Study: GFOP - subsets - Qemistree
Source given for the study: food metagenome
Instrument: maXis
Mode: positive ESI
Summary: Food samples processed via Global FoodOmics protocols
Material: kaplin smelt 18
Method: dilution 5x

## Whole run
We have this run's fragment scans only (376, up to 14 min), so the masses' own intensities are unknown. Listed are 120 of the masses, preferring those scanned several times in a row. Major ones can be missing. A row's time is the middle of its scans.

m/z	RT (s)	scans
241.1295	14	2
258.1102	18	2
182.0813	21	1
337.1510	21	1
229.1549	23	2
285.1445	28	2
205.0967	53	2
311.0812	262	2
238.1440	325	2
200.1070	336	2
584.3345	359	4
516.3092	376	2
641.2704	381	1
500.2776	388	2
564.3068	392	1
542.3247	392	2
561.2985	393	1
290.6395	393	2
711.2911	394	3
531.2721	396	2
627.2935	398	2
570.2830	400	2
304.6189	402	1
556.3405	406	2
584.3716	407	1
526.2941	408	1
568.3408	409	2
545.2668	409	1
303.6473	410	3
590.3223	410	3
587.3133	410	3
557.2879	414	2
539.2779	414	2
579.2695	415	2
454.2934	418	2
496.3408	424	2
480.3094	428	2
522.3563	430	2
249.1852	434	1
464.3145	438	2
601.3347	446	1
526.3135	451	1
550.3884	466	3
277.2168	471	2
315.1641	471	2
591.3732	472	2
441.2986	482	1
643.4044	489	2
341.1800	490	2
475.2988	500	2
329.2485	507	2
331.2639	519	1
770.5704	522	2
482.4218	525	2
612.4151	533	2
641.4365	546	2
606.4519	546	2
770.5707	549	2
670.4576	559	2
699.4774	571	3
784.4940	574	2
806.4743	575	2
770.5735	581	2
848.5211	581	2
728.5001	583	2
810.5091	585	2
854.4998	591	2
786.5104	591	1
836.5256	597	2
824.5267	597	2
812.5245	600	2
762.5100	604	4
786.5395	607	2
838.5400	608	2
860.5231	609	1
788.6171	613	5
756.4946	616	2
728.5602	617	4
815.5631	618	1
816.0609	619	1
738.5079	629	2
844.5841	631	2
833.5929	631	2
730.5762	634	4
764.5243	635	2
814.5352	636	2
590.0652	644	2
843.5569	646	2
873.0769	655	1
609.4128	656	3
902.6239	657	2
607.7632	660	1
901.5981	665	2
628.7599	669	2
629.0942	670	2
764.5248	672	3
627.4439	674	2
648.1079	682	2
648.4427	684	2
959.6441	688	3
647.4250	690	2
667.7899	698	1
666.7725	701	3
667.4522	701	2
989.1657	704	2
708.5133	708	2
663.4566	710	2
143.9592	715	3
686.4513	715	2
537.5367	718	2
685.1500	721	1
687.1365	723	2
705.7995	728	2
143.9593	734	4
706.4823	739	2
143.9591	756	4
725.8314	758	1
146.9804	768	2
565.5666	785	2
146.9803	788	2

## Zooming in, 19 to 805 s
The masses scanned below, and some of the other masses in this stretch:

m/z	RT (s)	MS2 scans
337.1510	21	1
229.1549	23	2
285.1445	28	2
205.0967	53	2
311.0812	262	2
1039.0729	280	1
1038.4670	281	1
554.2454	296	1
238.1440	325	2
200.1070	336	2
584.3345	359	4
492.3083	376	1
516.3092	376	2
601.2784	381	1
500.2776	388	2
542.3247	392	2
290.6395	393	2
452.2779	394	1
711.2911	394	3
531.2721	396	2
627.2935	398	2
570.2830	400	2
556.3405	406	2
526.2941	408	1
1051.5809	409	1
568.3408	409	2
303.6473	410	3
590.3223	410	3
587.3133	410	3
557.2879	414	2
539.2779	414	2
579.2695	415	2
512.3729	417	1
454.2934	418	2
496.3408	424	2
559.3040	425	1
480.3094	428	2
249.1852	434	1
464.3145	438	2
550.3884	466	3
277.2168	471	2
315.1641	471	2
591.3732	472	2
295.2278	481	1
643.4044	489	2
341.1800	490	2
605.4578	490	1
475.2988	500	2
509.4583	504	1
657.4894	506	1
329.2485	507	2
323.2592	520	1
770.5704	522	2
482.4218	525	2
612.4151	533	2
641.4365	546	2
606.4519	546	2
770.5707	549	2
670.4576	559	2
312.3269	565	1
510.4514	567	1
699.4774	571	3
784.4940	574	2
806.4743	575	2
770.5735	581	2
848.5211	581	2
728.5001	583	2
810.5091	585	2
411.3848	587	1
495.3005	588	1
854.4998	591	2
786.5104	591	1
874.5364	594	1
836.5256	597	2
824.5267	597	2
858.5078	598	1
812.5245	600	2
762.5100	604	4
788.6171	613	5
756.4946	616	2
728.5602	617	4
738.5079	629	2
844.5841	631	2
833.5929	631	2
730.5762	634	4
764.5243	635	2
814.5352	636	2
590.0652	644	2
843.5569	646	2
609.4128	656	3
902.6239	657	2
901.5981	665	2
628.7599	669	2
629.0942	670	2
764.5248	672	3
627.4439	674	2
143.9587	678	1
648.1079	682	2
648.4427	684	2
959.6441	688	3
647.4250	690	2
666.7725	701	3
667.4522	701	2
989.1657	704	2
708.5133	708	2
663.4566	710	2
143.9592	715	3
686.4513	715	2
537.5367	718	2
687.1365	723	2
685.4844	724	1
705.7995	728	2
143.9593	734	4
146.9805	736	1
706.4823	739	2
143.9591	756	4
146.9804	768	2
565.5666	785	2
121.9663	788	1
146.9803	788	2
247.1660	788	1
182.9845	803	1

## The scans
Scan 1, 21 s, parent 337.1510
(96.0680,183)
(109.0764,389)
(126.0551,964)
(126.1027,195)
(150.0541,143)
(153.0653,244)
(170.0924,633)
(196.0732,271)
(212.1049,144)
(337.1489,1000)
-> Formula candidates: C15H21N4O5+, score 0.57. If right, neutral C15H20N4O5, [M+H]+. If C15H21N4O5+: peaks explained: 196.0732 C8H10N3O3+, 170.0924 C7H12N3O2+, 126.1027 C6H12N3+, 126.0551 C6H8NO2+, 109.0764 C6H9N2+. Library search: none.

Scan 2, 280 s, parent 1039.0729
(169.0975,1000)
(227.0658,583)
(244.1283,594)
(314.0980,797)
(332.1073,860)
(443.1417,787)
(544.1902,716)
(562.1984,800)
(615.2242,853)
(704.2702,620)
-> Fragments with one fitting formula: 169.0975 C8H13N2O2+. No formula scored well. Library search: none.

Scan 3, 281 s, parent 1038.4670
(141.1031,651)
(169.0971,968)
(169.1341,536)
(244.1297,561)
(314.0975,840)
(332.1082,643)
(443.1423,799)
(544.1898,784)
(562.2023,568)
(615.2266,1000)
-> Fragments with one fitting formula: 169.1341 C9H17N2O+, 141.1031 C7H13N2O+. No formula scored well. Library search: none.

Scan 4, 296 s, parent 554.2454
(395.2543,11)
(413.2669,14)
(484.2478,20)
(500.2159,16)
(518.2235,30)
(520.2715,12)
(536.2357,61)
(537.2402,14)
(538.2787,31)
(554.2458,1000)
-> Mass differences fit H2O to 536.2357, 2 H2O to 518.2235. No formula scored well. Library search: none.

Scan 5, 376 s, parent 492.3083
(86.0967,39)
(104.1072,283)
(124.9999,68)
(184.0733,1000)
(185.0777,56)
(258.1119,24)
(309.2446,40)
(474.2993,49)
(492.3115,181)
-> Level 3: LPC 16:2 | C24H46NO7P | [M+H]+. Double-bond position and branching are not determined.
Peaks: 104.1072 C5H14NO+ | 124.9999 C2H6O4P+ | 474.2993 C24H45NO6P+ (loss of H2O) | 492.3115 precursor

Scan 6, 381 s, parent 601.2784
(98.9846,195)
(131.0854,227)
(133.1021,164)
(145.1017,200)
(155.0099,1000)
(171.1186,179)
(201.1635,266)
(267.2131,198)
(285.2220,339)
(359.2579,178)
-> Best ion formula, uncertain: C29H46O11P+.
Peaks: 98.9846 H4O4P+ | 131.0854 C10H11+ | 133.1021 C10H13+ | 145.1017 C11H13+ | 155.0099 C3H8O5P+ | 201.1635 C15H21+ | 285.2220 C20H29O+ | 359.2579 C23H35O3+

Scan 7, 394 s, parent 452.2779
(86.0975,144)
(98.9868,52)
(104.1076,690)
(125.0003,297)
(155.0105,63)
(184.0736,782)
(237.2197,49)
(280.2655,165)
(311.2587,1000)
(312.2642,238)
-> Ion formula C21H43NO7P+; adduct and structure open. Class: Glycerophospholipids.
Peaks: 86.0975 C5H12N+ | 104.1076 C5H14NO+ | 125.0003 C2H6O4P+ | 155.0105 C3H8O5P+ | 280.2655 C18H34NO+ | 311.2587 C19H35O3+

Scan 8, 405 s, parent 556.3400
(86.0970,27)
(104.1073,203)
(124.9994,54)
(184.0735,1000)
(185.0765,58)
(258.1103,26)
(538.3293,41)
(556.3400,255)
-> Fragments are those of a lysophosphatidylcholine. Mass fits LPC 21:5, C29H50NO7P, as [M+H]+. The chain is known only by its carbons and double bonds.
Peaks: 104.1073 C5H14NO+ | 124.9994 C2H6O4P+ | 538.3293 C29H49NO6P+ (loss of H2O) | 556.3400 precursor

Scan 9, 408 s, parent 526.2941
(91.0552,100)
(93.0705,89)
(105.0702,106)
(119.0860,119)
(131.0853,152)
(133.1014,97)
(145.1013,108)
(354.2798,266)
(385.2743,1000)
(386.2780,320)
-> Fragments are those of a lysophosphatidylethanolamine. Mass fits LPE 22:6, C27H44NO7P, as [M+H]+. Double-bond position and branching are not determined.
Peaks: 91.0552 C7H7+ | 93.0705 C7H9+ | 105.0702 C8H9+ | 119.0860 C9H11+ | 131.0853 C10H11+ | 133.1014 C10H13+ | 145.1013 C11H13+ | 354.2798 C24H36NO+ | 385.2743 C25H37O3+

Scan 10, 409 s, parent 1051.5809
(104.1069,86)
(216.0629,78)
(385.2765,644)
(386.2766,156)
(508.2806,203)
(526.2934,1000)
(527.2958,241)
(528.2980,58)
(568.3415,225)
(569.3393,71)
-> Comes out with scan 9, and the two masses fit one molecule, C27H44NO7P, as [M+H]+ there and [2M+H]+ here. The ion is then C54H89N2O14P2+.

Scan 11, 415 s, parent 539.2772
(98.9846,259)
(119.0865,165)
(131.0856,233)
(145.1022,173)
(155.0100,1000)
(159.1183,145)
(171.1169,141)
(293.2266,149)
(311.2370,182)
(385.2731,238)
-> Tentatively the lipid LPG 22:6 (C28H45O9P, [M+H-H2O]+). Another ion of the same compound would help confirm this.
Peaks: 98.9846 H4O4P+ | 119.0865 C9H11+ | 131.0856 C10H11+ | 145.1022 C11H13+ | 155.0100 C3H8O5P+ | 159.1183 C12H15+ | 171.1169 C13H15+ | 293.2266 C22H29+ | 311.2370 C22H31O+

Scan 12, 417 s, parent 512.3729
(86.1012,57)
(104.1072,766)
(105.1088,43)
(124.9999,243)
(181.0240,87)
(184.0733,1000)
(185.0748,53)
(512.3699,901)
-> Ion formula C25H55NO7P+; adduct and structure open. Class: Glycerophospholipids.
Peaks: 104.1072 C5H14NO+ | 124.9999 C2H6O4P+ | 512.3699 precursor

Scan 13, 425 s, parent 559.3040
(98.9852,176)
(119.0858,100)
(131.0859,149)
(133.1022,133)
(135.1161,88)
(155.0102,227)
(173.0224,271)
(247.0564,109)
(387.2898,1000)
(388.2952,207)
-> Tentatively the lipid LPG 22:5 (C28H47O9P, [M+H]+).
Peaks: 98.9852 H4O4P+ | 119.0858 C9H11+ | 131.0859 C10H11+ | 133.1022 C10H13+ | 155.0102 C3H8O5P+ | 173.0224 C3H10O6P+ | 387.2898 C25H39O3+

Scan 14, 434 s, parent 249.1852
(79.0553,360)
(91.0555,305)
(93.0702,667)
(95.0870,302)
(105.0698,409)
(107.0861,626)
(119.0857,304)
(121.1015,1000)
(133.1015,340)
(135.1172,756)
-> Ion formula C16H25O2+; adduct and structure open.
Peaks: 79.0553 C6H7+ | 93.0702 C7H9+ | 105.0698 C8H9+ | 107.0861 C8H11+ | 119.0857 C9H11+ | 121.1015 C9H13+ | 133.1015 C10H13+ | 135.1172 C10H15+

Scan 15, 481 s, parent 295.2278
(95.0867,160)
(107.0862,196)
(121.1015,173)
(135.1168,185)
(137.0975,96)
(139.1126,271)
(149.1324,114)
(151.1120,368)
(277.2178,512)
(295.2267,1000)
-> Likely formula C18H30O3 ([M+H]+, ion C18H31O3+).
Peaks: 95.0867 C7H11+ | 107.0862 C8H11+ | 121.1015 C9H13+ | 135.1168 C10H15+ | 139.1126 C9H15O+ | 149.1324 C11H17+ | 151.1120 C10H15O+ | 277.2178 C18H29O2+ (loss of H2O) | 295.2267 precursor
Candidates for C18H30O3 [M+H]+, with the chance of each: CCCc1oc(CCCCCCCCC(=O)O)c(C)c1C 45% | something else 55%

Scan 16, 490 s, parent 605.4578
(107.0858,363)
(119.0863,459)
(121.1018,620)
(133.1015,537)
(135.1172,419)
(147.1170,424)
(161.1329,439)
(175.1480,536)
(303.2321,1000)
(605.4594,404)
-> Ion formula C40H61O4+; adduct and structure open. Class: Fatty Acyls.
Peaks: 107.0858 C8H11+ | 119.0863 C9H11+ | 121.1018 C9H13+ | 133.1015 C10H13+ | 135.1172 C10H15+ | 147.1170 C11H15+ | 161.1329 C12H17+ | 175.1480 C13H19+ | 303.2321 C20H31O2+ | 605.4594 precursor

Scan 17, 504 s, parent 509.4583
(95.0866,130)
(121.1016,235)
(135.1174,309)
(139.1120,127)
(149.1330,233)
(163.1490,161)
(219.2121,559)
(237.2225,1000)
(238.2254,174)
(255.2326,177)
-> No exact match. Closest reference: *OC(CC=CCCCCCCCC(=O)O)CCCCCC with * = one 16:1 acyl chain ([M+H]+ 535.4721), shifted by -26.0157 (-C2H2). That gives C32H60O4 ([M+H]+). The formula is firmer than the structure.
Peaks: 121.1016 C9H13+ | 135.1174 C10H15+ | 139.1120 C9H15O+ | 149.1330 C11H17+ | 163.1490 C12H19+ | 219.2121 C16H27+ | 237.2225 C16H29O+ | 255.2326 C16H31O2+

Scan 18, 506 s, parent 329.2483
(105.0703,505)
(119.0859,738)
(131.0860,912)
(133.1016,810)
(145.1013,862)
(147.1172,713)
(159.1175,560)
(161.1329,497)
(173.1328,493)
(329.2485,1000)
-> Ion formula C22H33O2+; adduct and structure open. Class: Fatty Acyls.
Peaks: 105.0703 C8H9+ | 119.0859 C9H11+ | 131.0860 C10H11+ | 133.1016 C10H13+ | 145.1013 C11H13+ | 147.1172 C11H15+ | 159.1175 C12H15+ | 161.1329 C12H17+ | 173.1328 C13H17+ | 329.2485 precursor

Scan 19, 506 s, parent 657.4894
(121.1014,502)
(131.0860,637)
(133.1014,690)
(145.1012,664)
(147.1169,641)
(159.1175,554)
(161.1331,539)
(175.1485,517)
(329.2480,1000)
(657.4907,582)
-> Ion formula C44H65O4+; adduct and structure open. Class: Fatty Acyls.
Peaks: 121.1014 C9H13+ | 131.0860 C10H11+ | 133.1014 C10H13+ | 145.1012 C11H13+ | 147.1169 C11H15+ | 159.1175 C12H15+ | 161.1331 C12H17+ | 175.1485 C13H19+ | 329.2480 C22H33O2+ | 657.4907 precursor

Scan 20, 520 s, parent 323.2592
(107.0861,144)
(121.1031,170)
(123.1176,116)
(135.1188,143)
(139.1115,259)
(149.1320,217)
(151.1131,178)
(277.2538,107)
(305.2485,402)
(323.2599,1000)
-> Likely formula C20H34O3 ([M+H]+, ion C20H35O3+).
Peaks: 107.0861 C8H11+ | 123.1176 C9H15+ | 139.1115 C9H15O+ | 149.1320 C11H17+ | 151.1131 C10H15O+ | 277.2538 C19H33O+ (loss of CH2O2) | 305.2485 C20H33O2+ (loss of H2O) | 323.2599 precursor
Candidates for C20H34O3 [M+H]+, with the chance of each: CCCc1oc(CCCCCCCCCCC(=O)O)c(C)c1C 47% | CC1=C(CCC(C)CCCC(C)CC(=O)O)C(C)(C)CCC1=O 4% | something else 49%

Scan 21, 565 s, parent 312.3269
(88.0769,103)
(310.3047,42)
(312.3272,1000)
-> Likely formula C20H41NO ([M+H]+, ion C20H42NO+). A better scan would help confirm this.
Peaks: 88.0769 C4H10NO+ | 312.3272 precursor
Candidates for C20H41NO [M+H]+, with the chance of each: N-hexadecylbutanamide, CCCCCCCCCCCCCCCCNC(=O)CCC 7% | N-hexadecyl-2-methylpropanamide, CCCCCCCCCCCCCCCCNC(=O)C(C)C 4% | something else 89%

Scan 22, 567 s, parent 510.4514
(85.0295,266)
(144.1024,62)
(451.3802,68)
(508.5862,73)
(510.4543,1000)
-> Best ion formula, uncertain: C31H60NO4+. A better scan would help confirm this.
Peaks: 85.0295 C4H5O2+ | 144.1024 C7H14NO2+ | 451.3802 C28H51O4+ (loss of C3H9N) | 510.4543 precursor

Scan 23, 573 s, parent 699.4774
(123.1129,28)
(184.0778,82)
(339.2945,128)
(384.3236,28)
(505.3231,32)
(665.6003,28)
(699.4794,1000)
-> Best ion formula, uncertain: C39H70O8P+. What was isolated is the M+2 isotope of that ion.

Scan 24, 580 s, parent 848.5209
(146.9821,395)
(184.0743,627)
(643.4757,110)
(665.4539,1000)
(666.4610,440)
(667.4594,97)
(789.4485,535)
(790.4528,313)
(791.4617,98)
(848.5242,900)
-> Probably PC 40:10, C48H76NO8P, as [M+Na]+.
Peaks: 146.9821 C2H5NaO4P+ | 643.4757 C43H63O4+ | 789.4485 C45H67NaO8P+ (loss of C3H9N) | 791.4617 C45H69NaO8P+ (loss of C3H7N) | 848.5242 precursor

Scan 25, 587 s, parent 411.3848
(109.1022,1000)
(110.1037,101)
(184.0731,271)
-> Ion formula C26H51O3+; adduct and structure open. Class: Fatty Acyls. A better scan would help confirm this.
Peaks: 109.1022 C8H13+

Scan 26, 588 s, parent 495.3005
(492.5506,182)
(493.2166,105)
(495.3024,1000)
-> Best ion formula, uncertain: C33H39N2O2+. A better scan would help confirm this.

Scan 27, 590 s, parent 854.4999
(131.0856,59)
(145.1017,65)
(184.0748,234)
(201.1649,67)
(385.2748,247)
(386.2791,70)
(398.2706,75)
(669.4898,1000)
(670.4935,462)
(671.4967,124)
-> Lipid PS 42:11 (C48H72NO10P, [M+H]+); chains and positions are not fixed.
Peaks: 131.0856 C10H11+ | 145.1017 C11H13+ | 201.1649 C15H21+ | 385.2748 C25H37O3+ | 398.2706 C25H36NO3+

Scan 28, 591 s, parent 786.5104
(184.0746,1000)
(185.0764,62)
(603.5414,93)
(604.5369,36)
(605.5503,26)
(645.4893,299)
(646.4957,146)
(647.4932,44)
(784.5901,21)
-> Ion formula C45H73NO8P+; adduct and structure open. Class: Glycerophospholipids.
Peaks: 645.4893 C43H65O4+

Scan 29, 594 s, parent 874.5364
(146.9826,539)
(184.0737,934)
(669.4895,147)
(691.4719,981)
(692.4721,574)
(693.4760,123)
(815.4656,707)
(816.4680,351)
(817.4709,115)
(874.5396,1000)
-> Ion formula C50H78NNaO8P+; adduct and structure open. Class: Glycerophospholipids.
Peaks: 146.9826 C2H5NaO4P+ | 815.4656 C47H69NaO8P+ (loss of C3H9N) | 874.5396 precursor

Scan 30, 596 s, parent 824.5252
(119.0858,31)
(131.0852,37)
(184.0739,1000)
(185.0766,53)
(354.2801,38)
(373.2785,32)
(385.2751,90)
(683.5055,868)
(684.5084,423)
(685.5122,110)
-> Level 4: C48H75NO8P+.
Peaks: 385.2751 C25H37O3+ | 683.5055 C46H67O4+

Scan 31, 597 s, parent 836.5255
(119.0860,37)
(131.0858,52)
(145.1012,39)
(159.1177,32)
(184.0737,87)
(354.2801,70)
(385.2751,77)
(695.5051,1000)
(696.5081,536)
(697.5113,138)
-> Ion formula C49H75NO8P+; adduct and structure open. Class: Glycerophospholipids.
Peaks: 131.0858 C10H11+ | 354.2801 C24H36NO+ | 385.2751 C25H37O3+ | 695.5051 C47H67O4+

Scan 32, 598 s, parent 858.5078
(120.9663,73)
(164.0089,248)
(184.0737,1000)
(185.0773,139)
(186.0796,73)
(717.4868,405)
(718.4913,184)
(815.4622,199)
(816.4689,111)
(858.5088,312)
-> Best ion formula, uncertain: C49H74NNaO8P+. Class: Glycerophospholipids. Another ion of the same compound would help confirm this.
Peaks: 164.0089 C2H8NNaO4P+ | 717.4868 C47H66NaO4+ | 815.4622 C47H69NaO8P+ (loss of C2H5N) | 858.5088 precursor

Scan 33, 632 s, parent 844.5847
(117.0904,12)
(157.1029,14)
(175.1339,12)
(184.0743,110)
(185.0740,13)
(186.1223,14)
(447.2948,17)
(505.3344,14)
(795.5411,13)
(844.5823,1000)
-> Best ion formula, uncertain: C47H84NNaO8P+. Class: Glycerophospholipids. Another ion of the same compound would help confirm this.
Peaks: 117.0904 C6H13O2+ | 175.1339 C9H19O3+ | 505.3344 C29H48NO4P+• | 844.5823 precursor

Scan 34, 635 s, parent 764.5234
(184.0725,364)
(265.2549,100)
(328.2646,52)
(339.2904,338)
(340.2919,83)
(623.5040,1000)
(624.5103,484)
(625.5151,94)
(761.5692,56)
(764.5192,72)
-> Ion formula C43H75NO8P+; adduct and structure open.

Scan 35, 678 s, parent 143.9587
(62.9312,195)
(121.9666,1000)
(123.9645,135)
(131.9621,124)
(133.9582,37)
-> Reads as inorganic or metal-containing ion.

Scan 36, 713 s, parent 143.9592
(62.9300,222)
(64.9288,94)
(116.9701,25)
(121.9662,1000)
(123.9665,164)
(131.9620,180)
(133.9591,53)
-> Reads as inorganic or metal-containing ion.

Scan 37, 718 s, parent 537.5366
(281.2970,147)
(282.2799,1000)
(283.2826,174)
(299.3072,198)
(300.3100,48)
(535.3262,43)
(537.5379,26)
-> Tentatively N-[2-(hexadecanoylamino)ethyl]hexadecanamide, CCCCCCCCCCCCCCCC(=O)NCCNC(=O)CCCCCCCCCCCCCCC or a related isomer (C34H68N2O2, [M+H]+). Class: Fatty Acyls.
Peaks: 281.2970 C18H37N2+ | 282.2799 C18H36NO+ | 299.3072 C18H39N2O+ | 537.5379 precursor

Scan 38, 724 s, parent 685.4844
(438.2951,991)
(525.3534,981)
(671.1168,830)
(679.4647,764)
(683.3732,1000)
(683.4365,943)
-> Best ion formula, uncertain: C38H70O8P+. Another ion of the same compound would help confirm this.

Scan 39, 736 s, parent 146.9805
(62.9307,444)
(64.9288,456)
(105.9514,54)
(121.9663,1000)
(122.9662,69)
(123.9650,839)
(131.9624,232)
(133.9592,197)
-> Reads as inorganic or metal-containing ion.

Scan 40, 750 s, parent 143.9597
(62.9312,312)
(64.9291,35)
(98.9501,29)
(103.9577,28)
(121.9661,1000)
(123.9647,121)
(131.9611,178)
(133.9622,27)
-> Reads as inorganic or metal-containing ion.

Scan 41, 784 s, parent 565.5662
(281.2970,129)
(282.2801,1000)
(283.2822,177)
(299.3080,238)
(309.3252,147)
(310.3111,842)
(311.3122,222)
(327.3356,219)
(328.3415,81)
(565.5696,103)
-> [M+H]+ of C36H72N2O2; probably N-[2-(hexadecanoylamino)ethyl]octadecanamide, CCCCCCCCCCCCCCCCCC(=O)NCCNC(=O)CCCCCCCCCCCCCCC or a near isomer. Class: Fatty Acyls. A better scan would help confirm this.
Peaks: 281.2970 C18H37N2+ | 282.2801 C18H36NO+ | 310.3111 C20H40NO+ | 565.5696 precursor

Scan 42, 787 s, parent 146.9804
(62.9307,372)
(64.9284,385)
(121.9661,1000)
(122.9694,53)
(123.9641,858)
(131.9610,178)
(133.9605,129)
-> Reads as inorganic or metal-containing ion.

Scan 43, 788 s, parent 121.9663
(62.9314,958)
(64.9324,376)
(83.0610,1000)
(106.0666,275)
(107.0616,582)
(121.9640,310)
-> Reads as inorganic or metal-containing ion. A better scan would help confirm this.

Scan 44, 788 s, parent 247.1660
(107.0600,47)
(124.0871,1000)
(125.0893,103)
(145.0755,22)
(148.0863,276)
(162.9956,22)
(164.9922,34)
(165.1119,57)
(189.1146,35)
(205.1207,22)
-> Best ion formula, uncertain: C12H19N6+.
Peaks: 107.0600 C6H7N2+ | 124.0871 C6H10N3+

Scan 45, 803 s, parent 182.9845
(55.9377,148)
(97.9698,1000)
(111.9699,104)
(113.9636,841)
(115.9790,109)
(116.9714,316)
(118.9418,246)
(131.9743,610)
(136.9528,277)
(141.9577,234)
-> Reads as inorganic or metal-containing ion.

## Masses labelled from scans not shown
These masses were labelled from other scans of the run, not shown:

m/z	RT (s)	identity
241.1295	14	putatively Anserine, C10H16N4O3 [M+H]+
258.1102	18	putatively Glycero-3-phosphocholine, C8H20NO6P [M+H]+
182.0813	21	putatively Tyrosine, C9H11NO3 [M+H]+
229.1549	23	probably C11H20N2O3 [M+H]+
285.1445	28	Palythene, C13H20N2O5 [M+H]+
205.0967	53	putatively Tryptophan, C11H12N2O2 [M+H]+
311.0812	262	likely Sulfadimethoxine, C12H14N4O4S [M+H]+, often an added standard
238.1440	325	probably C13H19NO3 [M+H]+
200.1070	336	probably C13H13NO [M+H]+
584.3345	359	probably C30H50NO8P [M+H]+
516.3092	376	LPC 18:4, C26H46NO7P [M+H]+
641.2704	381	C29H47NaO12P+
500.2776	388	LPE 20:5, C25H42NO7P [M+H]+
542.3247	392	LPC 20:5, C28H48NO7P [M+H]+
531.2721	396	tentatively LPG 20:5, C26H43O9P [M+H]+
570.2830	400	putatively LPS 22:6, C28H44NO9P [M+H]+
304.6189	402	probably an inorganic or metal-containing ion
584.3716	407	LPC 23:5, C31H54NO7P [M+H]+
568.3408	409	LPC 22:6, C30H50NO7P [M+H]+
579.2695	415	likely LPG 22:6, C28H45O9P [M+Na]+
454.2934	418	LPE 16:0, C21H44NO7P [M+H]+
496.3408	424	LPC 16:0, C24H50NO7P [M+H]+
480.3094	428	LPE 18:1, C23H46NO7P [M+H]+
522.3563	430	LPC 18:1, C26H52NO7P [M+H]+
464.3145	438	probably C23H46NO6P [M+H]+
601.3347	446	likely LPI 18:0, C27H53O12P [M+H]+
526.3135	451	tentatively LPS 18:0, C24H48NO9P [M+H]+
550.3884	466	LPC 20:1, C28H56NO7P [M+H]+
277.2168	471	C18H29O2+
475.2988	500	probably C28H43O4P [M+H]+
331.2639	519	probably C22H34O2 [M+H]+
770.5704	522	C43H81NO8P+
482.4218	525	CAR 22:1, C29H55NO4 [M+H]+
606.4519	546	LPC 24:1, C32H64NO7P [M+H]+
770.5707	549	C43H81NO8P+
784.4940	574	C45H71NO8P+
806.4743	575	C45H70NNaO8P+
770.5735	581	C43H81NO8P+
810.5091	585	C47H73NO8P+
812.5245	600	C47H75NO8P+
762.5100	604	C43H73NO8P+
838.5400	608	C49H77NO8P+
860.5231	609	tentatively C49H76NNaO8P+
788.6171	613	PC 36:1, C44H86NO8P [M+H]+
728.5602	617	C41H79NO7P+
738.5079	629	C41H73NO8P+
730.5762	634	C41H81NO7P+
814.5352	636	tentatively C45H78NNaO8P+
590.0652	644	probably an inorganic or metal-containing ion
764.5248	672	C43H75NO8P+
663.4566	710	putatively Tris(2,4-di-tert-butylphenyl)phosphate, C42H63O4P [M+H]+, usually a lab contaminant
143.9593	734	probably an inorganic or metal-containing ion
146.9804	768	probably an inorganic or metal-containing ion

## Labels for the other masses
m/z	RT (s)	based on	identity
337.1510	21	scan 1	unlabelled
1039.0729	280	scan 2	unlabelled
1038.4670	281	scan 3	unlabelled
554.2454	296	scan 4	unlabelled
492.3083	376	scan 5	LPC 16:2, C24H46NO7P [M+H]+
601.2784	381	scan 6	tentatively C29H46O11P+
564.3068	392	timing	probably [M+Na]+ of the molecule that gives 542.3247 (LPC 20:5)
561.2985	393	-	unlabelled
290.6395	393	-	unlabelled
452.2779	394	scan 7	C21H43NO7P+
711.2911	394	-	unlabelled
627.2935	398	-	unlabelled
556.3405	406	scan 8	LPC 21:5, C29H50NO7P [M+H]+
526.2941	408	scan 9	LPE 22:6, C27H44NO7P [M+H]+
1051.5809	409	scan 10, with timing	probably [2M+H]+ of the molecule that gives 526.2941 (LPE 22:6)
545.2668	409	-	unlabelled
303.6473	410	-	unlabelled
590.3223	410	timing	probably [M+Na]+ of the molecule that gives 568.3408 (LPC 22:6)
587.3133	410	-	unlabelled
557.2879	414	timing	probably [M+H]+ of the molecule that gives 579.2695 (likely LPG 22:6)
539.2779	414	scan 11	tentatively LPG 22:6, C28H45O9P [M+H-H2O]+
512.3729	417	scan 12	C25H55NO7P+
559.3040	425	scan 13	tentatively LPG 22:5, C28H47O9P [M+H]+
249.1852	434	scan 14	C16H25O2+
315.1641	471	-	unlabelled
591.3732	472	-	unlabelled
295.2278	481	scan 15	probably C18H30O3 [M+H]+
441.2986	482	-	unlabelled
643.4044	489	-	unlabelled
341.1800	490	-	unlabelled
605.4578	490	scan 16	C40H61O4+
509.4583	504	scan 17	probably C32H60O4 [M+H]+
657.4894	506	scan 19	C44H65O4+
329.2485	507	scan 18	C22H33O2+
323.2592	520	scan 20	probably C20H34O3 [M+H]+
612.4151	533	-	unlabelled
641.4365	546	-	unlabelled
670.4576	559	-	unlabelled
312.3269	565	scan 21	probably C20H41NO [M+H]+
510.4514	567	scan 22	tentatively C31H60NO4+
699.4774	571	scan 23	perhaps an isotope peak of C39H70O8P+
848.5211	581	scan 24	likely PC 40:10, C48H76NO8P [M+Na]+
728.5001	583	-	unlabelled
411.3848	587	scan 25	probably C26H51O3+
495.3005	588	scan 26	tentatively C33H39N2O2+
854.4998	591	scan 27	PS 42:11, C48H72NO10P [M+H]+
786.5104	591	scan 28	C45H73NO8P+
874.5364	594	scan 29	C50H78NNaO8P+
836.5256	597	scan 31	C49H75NO8P+
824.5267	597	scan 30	C48H75NO8P+
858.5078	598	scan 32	tentatively C49H74NNaO8P+
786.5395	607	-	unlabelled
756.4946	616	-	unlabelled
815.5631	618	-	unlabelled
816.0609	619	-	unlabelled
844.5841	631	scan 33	tentatively C47H84NNaO8P+
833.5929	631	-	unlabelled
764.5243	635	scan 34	probably C43H75NO8P+
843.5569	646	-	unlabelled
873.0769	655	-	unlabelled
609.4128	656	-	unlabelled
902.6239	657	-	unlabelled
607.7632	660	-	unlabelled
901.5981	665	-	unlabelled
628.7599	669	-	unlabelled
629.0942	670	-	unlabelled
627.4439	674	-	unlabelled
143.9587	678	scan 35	probably an inorganic or metal-containing ion
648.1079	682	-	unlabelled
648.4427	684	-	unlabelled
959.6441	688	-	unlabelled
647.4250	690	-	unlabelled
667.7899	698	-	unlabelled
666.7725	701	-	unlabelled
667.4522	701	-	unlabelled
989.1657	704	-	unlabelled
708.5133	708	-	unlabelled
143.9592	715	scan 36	probably an inorganic or metal-containing ion
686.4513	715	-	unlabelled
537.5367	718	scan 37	tentatively N-[2-(hexadecanoylamino)ethyl]hexadecanamide or an isomer, C34H68N2O2 [M+H]+, usually a lab contaminant
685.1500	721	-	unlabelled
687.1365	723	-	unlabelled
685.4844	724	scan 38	tentatively C38H70O8P+
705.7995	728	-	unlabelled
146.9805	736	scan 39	probably an inorganic or metal-containing ion
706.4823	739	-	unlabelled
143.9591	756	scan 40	probably an inorganic or metal-containing ion
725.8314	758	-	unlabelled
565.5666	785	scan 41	likely N-[2-(hexadecanoylamino)ethyl]octadecanamide or an isomer, C36H72N2O2 [M+H]+, usually a lab contaminant
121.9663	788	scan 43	probably an inorganic or metal-containing ion
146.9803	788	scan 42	probably an inorganic or metal-containing ion
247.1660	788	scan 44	tentatively C12H19N6+
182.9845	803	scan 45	probably an inorganic or metal-containing ion

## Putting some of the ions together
- At 392 s, 2 masses probably come from one molecule, LPC 20:5 (C28H48NO7P): 542.3247 [M+H]+ and 564.3068 [M+Na]+.
- At 408 s, 2 masses probably come from one molecule, LPE 22:6 (C27H44NO7P): 526.2941 [M+H]+ and 1051.5809 [2M+H]+.
- At 409 s, 2 masses probably come from one molecule, LPC 22:6 (C30H50NO7P): 568.3408 [M+H]+ and 590.3223 [M+Na]+.
- At 415 s, 2 masses probably come from one molecule, likely LPG 22:6 (C28H45O9P): 579.2695 [M+Na]+ and 557.2879 [M+H]+.